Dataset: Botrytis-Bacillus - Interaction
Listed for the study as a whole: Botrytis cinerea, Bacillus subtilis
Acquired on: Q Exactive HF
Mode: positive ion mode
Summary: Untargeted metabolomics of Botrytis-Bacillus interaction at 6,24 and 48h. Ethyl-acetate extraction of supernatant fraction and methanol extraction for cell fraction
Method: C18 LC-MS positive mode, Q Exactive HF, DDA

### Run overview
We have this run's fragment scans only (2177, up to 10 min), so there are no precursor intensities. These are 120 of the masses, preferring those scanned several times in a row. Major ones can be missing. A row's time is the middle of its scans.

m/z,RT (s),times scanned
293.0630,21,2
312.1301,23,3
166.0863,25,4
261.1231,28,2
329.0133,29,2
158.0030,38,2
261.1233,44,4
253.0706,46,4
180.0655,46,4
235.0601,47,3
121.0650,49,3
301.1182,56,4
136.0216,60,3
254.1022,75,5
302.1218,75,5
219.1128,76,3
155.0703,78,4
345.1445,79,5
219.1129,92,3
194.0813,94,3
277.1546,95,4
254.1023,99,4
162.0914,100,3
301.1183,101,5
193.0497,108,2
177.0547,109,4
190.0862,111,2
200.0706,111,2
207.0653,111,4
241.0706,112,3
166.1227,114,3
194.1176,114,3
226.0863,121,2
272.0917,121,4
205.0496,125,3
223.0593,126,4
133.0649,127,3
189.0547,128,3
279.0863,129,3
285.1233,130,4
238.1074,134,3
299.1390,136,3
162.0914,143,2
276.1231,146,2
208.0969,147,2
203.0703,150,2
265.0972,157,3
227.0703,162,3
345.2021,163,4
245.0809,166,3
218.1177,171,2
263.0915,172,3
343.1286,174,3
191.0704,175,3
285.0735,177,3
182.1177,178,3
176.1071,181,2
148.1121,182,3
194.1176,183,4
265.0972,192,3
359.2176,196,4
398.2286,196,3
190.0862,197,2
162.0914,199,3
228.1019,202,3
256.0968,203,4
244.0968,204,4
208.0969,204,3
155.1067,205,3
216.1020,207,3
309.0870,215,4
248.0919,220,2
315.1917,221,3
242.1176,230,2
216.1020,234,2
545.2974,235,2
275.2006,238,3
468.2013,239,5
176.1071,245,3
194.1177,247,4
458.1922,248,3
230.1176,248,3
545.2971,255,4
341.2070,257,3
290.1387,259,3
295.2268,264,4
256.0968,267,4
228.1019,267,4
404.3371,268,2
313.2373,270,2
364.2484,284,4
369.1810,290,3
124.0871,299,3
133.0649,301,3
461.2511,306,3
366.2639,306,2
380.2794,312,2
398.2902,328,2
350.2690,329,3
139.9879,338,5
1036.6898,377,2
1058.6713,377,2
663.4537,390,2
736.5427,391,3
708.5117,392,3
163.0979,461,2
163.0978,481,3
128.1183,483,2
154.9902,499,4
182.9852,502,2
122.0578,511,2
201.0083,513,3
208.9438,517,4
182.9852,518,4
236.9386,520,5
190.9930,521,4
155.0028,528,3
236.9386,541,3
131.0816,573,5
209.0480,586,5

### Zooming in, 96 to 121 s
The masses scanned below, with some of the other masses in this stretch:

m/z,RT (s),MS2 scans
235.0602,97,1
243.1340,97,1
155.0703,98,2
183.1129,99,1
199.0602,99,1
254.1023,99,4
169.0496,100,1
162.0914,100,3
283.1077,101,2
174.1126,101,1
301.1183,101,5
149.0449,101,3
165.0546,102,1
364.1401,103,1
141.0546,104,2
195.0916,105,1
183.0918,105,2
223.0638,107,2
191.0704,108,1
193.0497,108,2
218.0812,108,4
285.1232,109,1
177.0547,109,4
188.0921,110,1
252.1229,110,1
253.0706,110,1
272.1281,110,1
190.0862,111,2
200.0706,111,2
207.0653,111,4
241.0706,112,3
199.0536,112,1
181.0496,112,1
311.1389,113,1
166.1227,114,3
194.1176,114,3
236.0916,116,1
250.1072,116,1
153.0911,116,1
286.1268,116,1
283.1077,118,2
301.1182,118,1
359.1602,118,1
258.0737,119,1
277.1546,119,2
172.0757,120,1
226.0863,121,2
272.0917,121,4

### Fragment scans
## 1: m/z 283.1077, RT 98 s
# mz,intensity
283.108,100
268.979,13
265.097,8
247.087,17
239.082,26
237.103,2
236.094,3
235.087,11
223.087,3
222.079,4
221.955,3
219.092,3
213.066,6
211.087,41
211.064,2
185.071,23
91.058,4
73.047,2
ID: Ion formula C16H15N2O3+; adduct and structure open.
Fragment ions: m/z 185.071 C11H9N2O+ (loss of C5H6O2); m/z 211.087 C13H11N2O+ (loss of C3H4O2); m/z 213.066 C12H9N2O2+ (loss of C4H6O); m/z 219.092 C15H11N2+ (loss of CH2O2 + H2O); m/z 223.087 C14H11N2O+ (loss of C2H4O2); m/z 235.087 C15H11N2O+ (loss of CH4O2); m/z 237.103 C15H13N2O+ (loss of CH2O2); m/z 239.082 C14H11N2O2+ (loss of C2H4O); m/z 247.087 C16H11N2O+ (loss of 2 H2O); m/z 265.097 C16H13N2O2+ (loss of H2O); m/z 283.108 C16H15N2O3+ precursor

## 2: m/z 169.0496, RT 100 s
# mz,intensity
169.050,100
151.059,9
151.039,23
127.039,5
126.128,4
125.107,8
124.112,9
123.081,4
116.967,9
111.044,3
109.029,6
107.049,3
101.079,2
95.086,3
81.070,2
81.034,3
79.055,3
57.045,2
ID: C8H9O4+; most likely C8H8O4 as [M+H]+. No structure assigned.

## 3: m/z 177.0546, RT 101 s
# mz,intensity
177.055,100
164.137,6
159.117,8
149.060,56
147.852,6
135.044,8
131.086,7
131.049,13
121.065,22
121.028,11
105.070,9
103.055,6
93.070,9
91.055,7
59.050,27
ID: Ion formula C10H9O3+; adduct and structure open.
Fragment ions: m/z 91.055 C7H7+ (loss of C3H2O3); m/z 93.070 C7H9+ (loss of C3O3); m/z 103.055 C8H7+ (loss of C2H2O3); m/z 105.070 C8H9+ (loss of C2O3); m/z 121.028 C7H5O2+ (loss of C3H4O); m/z 121.065 C8H9O+ (loss of C2O2); m/z 131.049 C9H7O+ (loss of CH2O2); m/z 135.044 C8H7O2+ (loss of C2H2O); m/z 149.060 C9H9O2+ (loss of CO); m/z 177.055 C10H9O3+ precursor

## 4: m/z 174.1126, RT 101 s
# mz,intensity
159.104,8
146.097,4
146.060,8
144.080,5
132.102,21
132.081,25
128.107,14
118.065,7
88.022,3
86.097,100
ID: Tentatively N-acetyl-l-leucine, CC(=O)NC(CC(C)C)C(=O)O or a related isomer (C8H15NO3, [M+H]+). Likely class: Carboxylic acids and derivatives.
Fragment ions: m/z 86.097 C5H12N+ (loss of C3H4O3); m/z 128.107 C7H14NO+ (loss of CH2O2); m/z 132.102 C6H14NO2+ (loss of C2H2O)

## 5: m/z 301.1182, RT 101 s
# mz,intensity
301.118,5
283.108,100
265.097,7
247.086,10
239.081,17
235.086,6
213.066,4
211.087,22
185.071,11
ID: Tentatively 3,4,5-trihydroxy-1-(9H-pyrido[3,4-b]indol-1-yl)pentan-1-one, O=C(CC(O)C(O)CO)c1nccc2c1[nH]c1ccccc12 (C16H16N2O4, [M+H]+). Likely class: Harmala alkaloids.
Chance of each structure for C16H16N2O4 [M+H]+: 64% 3,4,5-trihydroxy-1-(9H-pyrido[3,4-b]indol-1-yl)pentan-1-one, O=C(CC(O)C(O)CO)c1nccc2c1[nH]c1ccccc12; 3% 3,4,5-trihydroxy-2-(9H-pyrido[3,4-b]indol-1-yl)pentanal, O=CC(c1nccc2c1[nH]c1ccccc12)C(O)C(O)CO; 33% not listed
Fragment ions: m/z 185.071 C11H9N2O+; m/z 211.087 C13H11N2O+ (loss of C3H6O3); m/z 213.066 C12H9N2O2+ (loss of C4H8O2); m/z 235.086 C15H11N2O+; m/z 239.081 C14H11N2O2+ (loss of C2H6O2); m/z 247.086 C16H11N2O+ (loss of 3 H2O); m/z 265.097 C16H13N2O2+ (loss of 2 H2O); m/z 283.108 C16H15N2O3+ (loss of H2O); m/z 301.118 C16H17N2O4+ precursor

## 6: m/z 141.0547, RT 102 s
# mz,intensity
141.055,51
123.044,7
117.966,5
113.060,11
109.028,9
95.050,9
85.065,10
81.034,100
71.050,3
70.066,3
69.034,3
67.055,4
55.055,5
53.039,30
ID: Ion formula C7H9O3+; adduct and structure open.
Fragment ions: m/z 53.039 C4H5+ (loss of C3H4O3); m/z 55.055 C4H7+ (loss of C3H2O3); m/z 81.034 C5H5O+ (loss of C2H4O2); m/z 85.065 C5H9O+ (loss of C2O2); m/z 95.050 C6H7O+ (loss of CH2O2); m/z 109.028 C6H5O2+ (loss of CH4O); m/z 113.060 C6H9O2+ (loss of CO); m/z 123.044 C7H7O2+ (loss of H2O); m/z 141.055 C7H9O3+ precursor

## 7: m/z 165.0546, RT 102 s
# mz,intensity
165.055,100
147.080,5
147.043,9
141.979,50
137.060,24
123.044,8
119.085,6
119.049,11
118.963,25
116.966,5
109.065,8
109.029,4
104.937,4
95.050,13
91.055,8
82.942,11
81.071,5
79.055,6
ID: Ion formula C9H9O3+; adduct and structure open.

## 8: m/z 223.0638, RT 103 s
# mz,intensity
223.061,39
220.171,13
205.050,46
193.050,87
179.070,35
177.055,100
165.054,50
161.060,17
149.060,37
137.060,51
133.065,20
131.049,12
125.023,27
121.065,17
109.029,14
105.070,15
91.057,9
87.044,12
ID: Likely calcium adduct ion: CaC10H15O3+.

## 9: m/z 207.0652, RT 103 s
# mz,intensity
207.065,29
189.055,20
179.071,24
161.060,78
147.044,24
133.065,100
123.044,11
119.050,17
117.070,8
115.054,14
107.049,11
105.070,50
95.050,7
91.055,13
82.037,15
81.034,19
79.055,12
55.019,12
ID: Ion formula C11H11O4+; adduct and structure open.
Fragment ions: m/z 55.019 C3H3O+; m/z 79.055 C6H7+; m/z 81.034 C5H5O+; m/z 91.055 C7H7+; m/z 95.050 C6H7O+; m/z 105.070 C8H9+; m/z 107.049 C7H7O+; m/z 115.054 C9H7+ (loss of C2H4O4); m/z 117.070 C9H9+ (loss of C2H2O4); m/z 119.050 C8H7O+ (loss of C3H4O3); m/z 123.044 C7H7O2+ (loss of C4H4O2); m/z 133.065 C9H9O+ (loss of C2H2O3); m/z 147.044 C9H7O2+ (loss of C2H4O2); m/z 161.060 C10H9O2+ (loss of CH2O2); m/z 179.071 C10H11O3+ (loss of CO); m/z 189.055 C11H9O3+ (loss of H2O); m/z 207.065 C11H11O4+ precursor

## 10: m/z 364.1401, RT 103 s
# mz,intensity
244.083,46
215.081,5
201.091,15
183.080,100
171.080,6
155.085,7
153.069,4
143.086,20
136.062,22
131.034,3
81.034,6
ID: C18H22NO7+; most likely C18H21NO7 as [M+H]+. No structure assigned. A better scan would help confirm this.
Fragment ions: m/z 81.034 C5H5O+; m/z 143.086 C11H11+; m/z 155.085 C12H11+; m/z 171.080 C12H11O+; m/z 183.080 C13H11O+; m/z 201.091 C13H13O2+; m/z 244.083 C10H14NO6+

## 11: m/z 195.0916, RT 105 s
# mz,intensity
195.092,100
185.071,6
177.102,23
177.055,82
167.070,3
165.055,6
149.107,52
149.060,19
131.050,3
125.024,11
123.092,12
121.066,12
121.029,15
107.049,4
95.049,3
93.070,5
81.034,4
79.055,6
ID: Best ion formula, uncertain: C13H11N2+. This ion alone may not settle the call. Much of the strong signal is not assigned to this ion.

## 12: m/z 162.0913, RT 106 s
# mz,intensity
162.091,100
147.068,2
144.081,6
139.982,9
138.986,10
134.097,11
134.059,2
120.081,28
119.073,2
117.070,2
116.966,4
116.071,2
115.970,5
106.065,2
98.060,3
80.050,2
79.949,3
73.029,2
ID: Best ion formula, uncertain: C10H12NO+.
Fragment ions: m/z 80.050 C5H6N+ (loss of C5H6O); m/z 98.060 C5H8NO+ (loss of C5H4); m/z 106.065 C7H8N+ (loss of C3H4O); m/z 117.070 C9H9+ (loss of CH3NO); m/z 120.081 C8H10N+ (loss of C2H2O); m/z 134.097 C9H12N+ (loss of CO); m/z 144.081 C10H10N+ (loss of H2O); m/z 162.091 C10H12NO+ precursor

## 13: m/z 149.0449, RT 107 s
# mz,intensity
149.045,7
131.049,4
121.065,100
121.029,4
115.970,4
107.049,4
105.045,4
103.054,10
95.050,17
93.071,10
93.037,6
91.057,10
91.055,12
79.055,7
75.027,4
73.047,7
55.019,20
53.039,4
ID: Fragments with one fitting formula: 95.050 C6H7O+, 79.055 C6H7+. Formula: undetermined. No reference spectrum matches.

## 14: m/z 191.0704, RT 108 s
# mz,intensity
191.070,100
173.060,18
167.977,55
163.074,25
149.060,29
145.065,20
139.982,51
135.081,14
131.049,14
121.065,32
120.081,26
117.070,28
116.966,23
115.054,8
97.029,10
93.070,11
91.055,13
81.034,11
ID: Neutral losses: H2O to 173.060, C2H2O to 149.060, CH2O2 to 145.065, C2H2O3 to 117.070. Fragments with one fitting formula: 145.065 C10H9O+, 135.081 C9H11O+, 121.065 C8H9O+, 117.070 C9H9+, 115.054 C9H7+, 97.029 C5H5O2+, 93.070 C7H9+, 91.055 C7H7+, 81.034 C5H5O+. Formula: undetermined. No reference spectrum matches.

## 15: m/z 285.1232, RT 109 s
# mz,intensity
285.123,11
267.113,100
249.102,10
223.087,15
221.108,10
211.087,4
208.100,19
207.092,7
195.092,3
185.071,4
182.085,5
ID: Tentatively Fusarindole D, O=C(CCC(O)CO)c1nccc2c1[nH]c1ccccc12 or a related isomer (C16H16N2O3, [M+H]+). Likely class: Harmala alkaloids.
Chance of each structure for C16H16N2O3 [M+H]+: 31% Fusarindole D, O=C(CCC(O)CO)c1nccc2c1[nH]c1ccccc12; 8% Fusarindole E, O=C(c1nccc2c1[nH]c1ccccc12)C(O)CCCO; 3% CC(O)C(O)CC(=O)c1nccc2c1[nH]c1ccccc12 (in silico); 58% not listed
Fragment ions: m/z 207.092 C14H11N2+ (loss of C2H6O3); m/z 208.100 C14H12N2+•; m/z 221.108 C15H13N2+ (loss of CH2O2 + H2O); m/z 223.087 C14H11N2O+ (loss of C2H6O2); m/z 249.102 C16H13N2O+ (loss of 2 H2O); m/z 267.113 C16H15N2O2+ (loss of H2O); m/z 285.123 C16H17N2O3+ precursor

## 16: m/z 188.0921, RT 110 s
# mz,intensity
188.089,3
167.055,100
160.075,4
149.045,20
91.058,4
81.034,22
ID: Reads as siloxane background ion.

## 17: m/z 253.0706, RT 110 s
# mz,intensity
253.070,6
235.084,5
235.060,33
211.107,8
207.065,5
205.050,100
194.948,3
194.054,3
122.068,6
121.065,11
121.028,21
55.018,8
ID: C12H13O6+; most likely C12H12O6 as [M+H]+. No structure assigned.
Fragment ions: m/z 55.018 C3H3O+; m/z 121.028 C7H5O2+; m/z 121.065 C8H9O+; m/z 205.050 C11H9O4+ (loss of CH4O2); m/z 207.065 C11H11O4+ (loss of CH2O2); m/z 235.060 C12H11O5+ (loss of H2O); m/z 253.070 C12H13O6+ precursor

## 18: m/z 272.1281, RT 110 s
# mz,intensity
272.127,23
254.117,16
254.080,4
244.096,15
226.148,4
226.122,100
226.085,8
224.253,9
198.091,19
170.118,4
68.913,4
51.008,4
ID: C16H18NO3+; most likely C16H17NO3 as [M+H]+. No structure assigned.
Chance of each structure for C16H17NO3 [M+H]+: 7% 2-[1-ethyl-6-(4-methylphenyl)-2-oxo-3-pyridinyl]acetic acid, CCn1c(-c2ccc(C)cc2)ccc(CC(=O)O)c1=O; 3% O=C(O)C1(c2ccc3[nH]c4c(c3c2)COCC4)CCC1; 90% not listed
Fragment ions: m/z 198.091 C13H12NO+ (loss of C3H6O2); m/z 226.122 C15H16NO+ (loss of CH2O2); m/z 244.096 C14H14NO3+ (loss of C2H4); m/z 272.127 C16H18NO3+ precursor

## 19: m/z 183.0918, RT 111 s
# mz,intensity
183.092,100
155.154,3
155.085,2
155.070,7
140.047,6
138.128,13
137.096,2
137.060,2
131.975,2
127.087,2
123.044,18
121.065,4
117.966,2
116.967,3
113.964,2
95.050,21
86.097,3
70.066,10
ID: Fragments with one fitting formula: 86.097 C5H12N+. Formula: undetermined. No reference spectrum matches.

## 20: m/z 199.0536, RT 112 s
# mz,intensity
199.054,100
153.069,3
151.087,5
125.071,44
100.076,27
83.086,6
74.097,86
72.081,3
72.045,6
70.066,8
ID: Best ion formula, uncertain: C8H11N2O2S+. This ion alone may not settle the call.

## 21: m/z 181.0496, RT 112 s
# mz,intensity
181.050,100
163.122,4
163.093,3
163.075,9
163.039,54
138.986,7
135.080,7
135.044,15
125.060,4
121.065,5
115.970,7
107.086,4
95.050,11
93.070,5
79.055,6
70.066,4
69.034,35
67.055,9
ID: C9H9O4+; most likely C9H8O4 as [M+H]+. No structure assigned.
Fragment ions: m/z 67.055 C5H7+; m/z 69.034 C4H5O+; m/z 79.055 C6H7+; m/z 93.070 C7H9+ (loss of C2O4); m/z 95.050 C6H7O+ (loss of C3H2O3); m/z 125.060 C7H9O2+ (loss of C2O2); m/z 135.044 C8H7O2+ (loss of CH2O2); m/z 163.039 C9H7O3+ (loss of H2O); m/z 181.050 C9H9O4+ precursor

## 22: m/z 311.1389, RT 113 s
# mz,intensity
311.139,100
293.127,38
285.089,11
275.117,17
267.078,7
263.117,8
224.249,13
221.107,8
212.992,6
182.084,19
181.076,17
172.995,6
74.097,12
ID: Ion formula C18H19N2O3+; adduct and structure open.

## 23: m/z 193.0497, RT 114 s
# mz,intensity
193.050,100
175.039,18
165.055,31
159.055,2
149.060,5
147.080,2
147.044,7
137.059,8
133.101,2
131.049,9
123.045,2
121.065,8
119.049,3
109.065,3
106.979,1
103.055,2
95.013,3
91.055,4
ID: Ion formula C10H9O4+; adduct and structure open. Likely class: Coumarins and derivatives.
Fragment ions: m/z 91.055 C7H7+; m/z 95.013 C5H3O2+ (loss of C5H6O2); m/z 103.055 C8H7+ (loss of C2H2O4); m/z 109.065 C7H9O+ (loss of C3O3); m/z 119.049 C8H7O+ (loss of C2H2O3); m/z 121.065 C8H9O+ (loss of C2O3); m/z 123.045 C7H7O2+ (loss of C3H2O2); m/z 131.049 C9H7O+ (loss of CH2O3); m/z 137.059 C8H9O2+ (loss of C2O2); m/z 147.044 C9H7O2+ (loss of CH2O2); m/z 149.060 C9H9O2+ (loss of CO2); m/z 165.055 C9H9O3+ (loss of CO); m/z 175.039 C10H7O3+ (loss of H2O); m/z 193.050 C10H9O4+ precursor

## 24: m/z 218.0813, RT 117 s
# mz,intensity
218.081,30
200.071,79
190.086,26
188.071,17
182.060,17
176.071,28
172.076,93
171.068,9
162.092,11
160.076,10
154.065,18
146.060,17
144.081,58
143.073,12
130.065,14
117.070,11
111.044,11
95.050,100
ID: Ion formula C12H12NO3+; adduct and structure open.
Fragment ions: m/z 95.050 C6H7O+; m/z 111.044 C6H7O2+; m/z 117.070 C9H9+; m/z 130.065 C9H8N+ (loss of C3H4O3); m/z 143.073 C10H9N+•; m/z 144.081 C10H10N+ (loss of C2H2O3); m/z 146.060 C9H8NO+ (loss of C3H4O2); m/z 154.065 C11H8N+ (loss of CH2O2 + H2O); m/z 160.076 C10H10NO+ (loss of C2H2O2); m/z 162.092 C10H12NO+ (loss of C2O2); m/z 172.076 C11H10NO+ (loss of CH2O2); m/z 176.071 C10H10NO2+ (loss of C2H2O); m/z 182.060 C12H8NO+ (loss of 2 H2O); m/z 188.071 C11H10NO2+ (loss of CH2O); m/z 190.086 C11H12NO2+ (loss of CO); m/z 200.071 C12H10NO2+ (loss of H2O); m/z 218.081 C12H12NO3+ precursor

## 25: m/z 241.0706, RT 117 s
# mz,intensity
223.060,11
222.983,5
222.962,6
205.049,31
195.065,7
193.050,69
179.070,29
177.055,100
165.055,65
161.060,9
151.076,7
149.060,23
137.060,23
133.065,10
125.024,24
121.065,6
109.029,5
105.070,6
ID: C11H13O6+; most likely C11H12O6 as [M+H]+. No structure assigned.
Fragment ions: m/z 105.070 C8H9+; m/z 109.029 C6H5O2+; m/z 121.065 C8H9O+; m/z 125.024 C6H5O3+; m/z 133.065 C9H9O+; m/z 137.060 C8H9O2+; m/z 149.060 C9H9O2+ (loss of C2H4O4); m/z 151.076 C9H11O2+ (loss of C2H2O4); m/z 161.060 C10H9O2+ (loss of CH4O4); m/z 165.055 C9H9O3+ (loss of C2H4O3); m/z 177.055 C10H9O3+ (loss of CH2O2 + H2O); m/z 179.070 C10H11O3+ (loss of CH2O3); m/z 193.050 C10H9O4+ (loss of CH4O2); m/z 195.065 C10H11O4+ (loss of CH2O2); m/z 205.049 C11H9O4+ (loss of 2 H2O)

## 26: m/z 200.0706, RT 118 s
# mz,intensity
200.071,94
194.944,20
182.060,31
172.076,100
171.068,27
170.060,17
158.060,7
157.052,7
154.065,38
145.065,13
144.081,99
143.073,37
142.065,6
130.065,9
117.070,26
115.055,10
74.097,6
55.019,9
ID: Ion formula C12H10NO2+; adduct and structure open.
Fragment ions: m/z 55.019 C3H3O+; m/z 115.055 C9H7+ (loss of C3H3NO2); m/z 117.070 C9H9+ (loss of C3HNO2); m/z 130.065 C9H8N+ (loss of C3H2O2); m/z 142.065 C10H8N+ (loss of C2H2O2); m/z 143.073 C10H9N+•; m/z 144.081 C10H10N+ (loss of C2O2); m/z 145.065 C10H9O+ (loss of C2HNO); m/z 154.065 C11H8N+ (loss of CH2O2); m/z 158.060 C10H8NO+ (loss of C2H2O); m/z 170.060 C11H8NO+ (loss of CH2O); m/z 171.068 C11H9NO+•; m/z 172.076 C11H10NO+ (loss of CO); m/z 182.060 C12H8NO+ (loss of H2O); m/z 200.071 C12H10NO2+ precursor

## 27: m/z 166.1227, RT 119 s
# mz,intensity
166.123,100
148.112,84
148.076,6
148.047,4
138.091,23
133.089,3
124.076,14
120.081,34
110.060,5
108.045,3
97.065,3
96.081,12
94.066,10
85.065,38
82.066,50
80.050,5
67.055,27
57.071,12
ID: Ion formula C10H16NO+; adduct and structure open.
Fragment ions: m/z 57.071 C4H9+; m/z 67.055 C5H7+ (loss of C5H9NO); m/z 80.050 C5H6N+ (loss of C5H10O); m/z 82.066 C5H8N+ (loss of C5H8O); m/z 85.065 C5H9O+ (loss of C5H7N); m/z 94.066 C6H8N+ (loss of C4H8O); m/z 96.081 C6H10N+ (loss of C4H6O); m/z 110.060 C6H8NO+ (loss of C4H8); m/z 120.081 C8H10N+ (loss of C2H6O); m/z 124.076 C7H10NO+ (loss of C3H6); m/z 138.091 C8H12NO+ (loss of C2H4); m/z 148.112 C10H14N+ (loss of H2O); m/z 166.123 C10H16NO+ precursor

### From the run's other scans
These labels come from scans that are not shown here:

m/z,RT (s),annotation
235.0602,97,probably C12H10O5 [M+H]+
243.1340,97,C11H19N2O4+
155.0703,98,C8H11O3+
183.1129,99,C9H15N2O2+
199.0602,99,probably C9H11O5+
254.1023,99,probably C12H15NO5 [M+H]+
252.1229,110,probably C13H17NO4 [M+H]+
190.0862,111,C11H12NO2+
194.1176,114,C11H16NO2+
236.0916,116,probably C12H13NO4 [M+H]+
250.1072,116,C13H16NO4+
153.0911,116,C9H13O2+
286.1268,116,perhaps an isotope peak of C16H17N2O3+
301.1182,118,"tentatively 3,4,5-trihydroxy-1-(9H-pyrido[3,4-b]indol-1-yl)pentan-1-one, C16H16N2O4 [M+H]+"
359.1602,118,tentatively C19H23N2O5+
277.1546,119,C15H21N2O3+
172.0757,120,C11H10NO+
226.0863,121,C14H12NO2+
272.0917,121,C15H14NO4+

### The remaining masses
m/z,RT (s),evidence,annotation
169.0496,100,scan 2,probably C8H8O4 [M+H]+
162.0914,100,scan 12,tentatively C10H12NO+
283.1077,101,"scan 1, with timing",probably [M+H-H2O]+ of the molecule that gives 301.1183 (C16H16N2O4)
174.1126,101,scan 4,"tentatively N-acetyl-l-leucine or an isomer, C8H15NO3 [M+H]+"
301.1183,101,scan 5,"tentatively 3,4,5-trihydroxy-1-(9H-pyrido[3,4-b]indol-1-yl)pentan-1-one, C16H16N2O4 [M+H]+"
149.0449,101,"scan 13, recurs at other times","unlabelled (perhaps background, or a peak's tail)"
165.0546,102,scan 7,probably C9H9O3+
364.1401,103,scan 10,probably C18H21NO7 [M+H]+
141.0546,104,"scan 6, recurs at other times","C7H9O3+ (perhaps background, or a peak's tail)"
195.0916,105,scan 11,tentatively C13H11N2+ (the spectrum may be mixed)
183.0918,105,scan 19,unlabelled
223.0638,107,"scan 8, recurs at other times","probably a calcium adduct ion (perhaps background, or a peak's tail)"
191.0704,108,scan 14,unlabelled
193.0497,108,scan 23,C10H9O4+
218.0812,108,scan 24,C12H12NO3+
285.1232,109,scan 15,"tentatively Fusarindole D or an isomer, C16H16N2O3 [M+H]+"
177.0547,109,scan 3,C10H9O3+
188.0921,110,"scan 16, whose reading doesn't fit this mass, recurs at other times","unlabelled (perhaps background, or a peak's tail)"
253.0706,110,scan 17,probably C12H12O6 [M+H]+
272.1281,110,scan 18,probably C16H17NO3 [M+H]+
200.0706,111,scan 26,C12H10NO2+
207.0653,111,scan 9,C11H11O4+
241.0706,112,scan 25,probably C11H12O6 [M+H]+
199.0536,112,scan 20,tentatively C8H11N2O2S+
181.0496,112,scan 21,probably C9H8O4 [M+H]+
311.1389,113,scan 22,probably C18H19N2O3+
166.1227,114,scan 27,C10H16NO+
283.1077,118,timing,probably [M+H-H2O]+ of the molecule that gives 301.1182 (C16H16N2O4)
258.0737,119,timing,probably [M+Na]+ of the molecule that gives 236.0916 (C12H13NO4)

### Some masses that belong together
- At 101 s, 2 masses probably come from one molecule, tentatively 3,4,5-trihydroxy-1-(9H-pyrido[3,4-b]indol-1-yl)pentan-1-one (C16H16N2O4): 301.1183 [M+H]+ and 283.1077 [M+H-H2O]+.
- At 116 s, 2 masses probably come from one molecule, C12H13NO4: 236.0916 [M+H]+ and 258.0737 [M+Na]+.
- At 118 s, 2 masses probably come from one molecule, tentatively 3,4,5-trihydroxy-1-(9H-pyrido[3,4-b]indol-1-yl)pentan-1-one (C16H16N2O4): 301.1182 [M+H]+ and 283.1077 [M+H-H2O]+.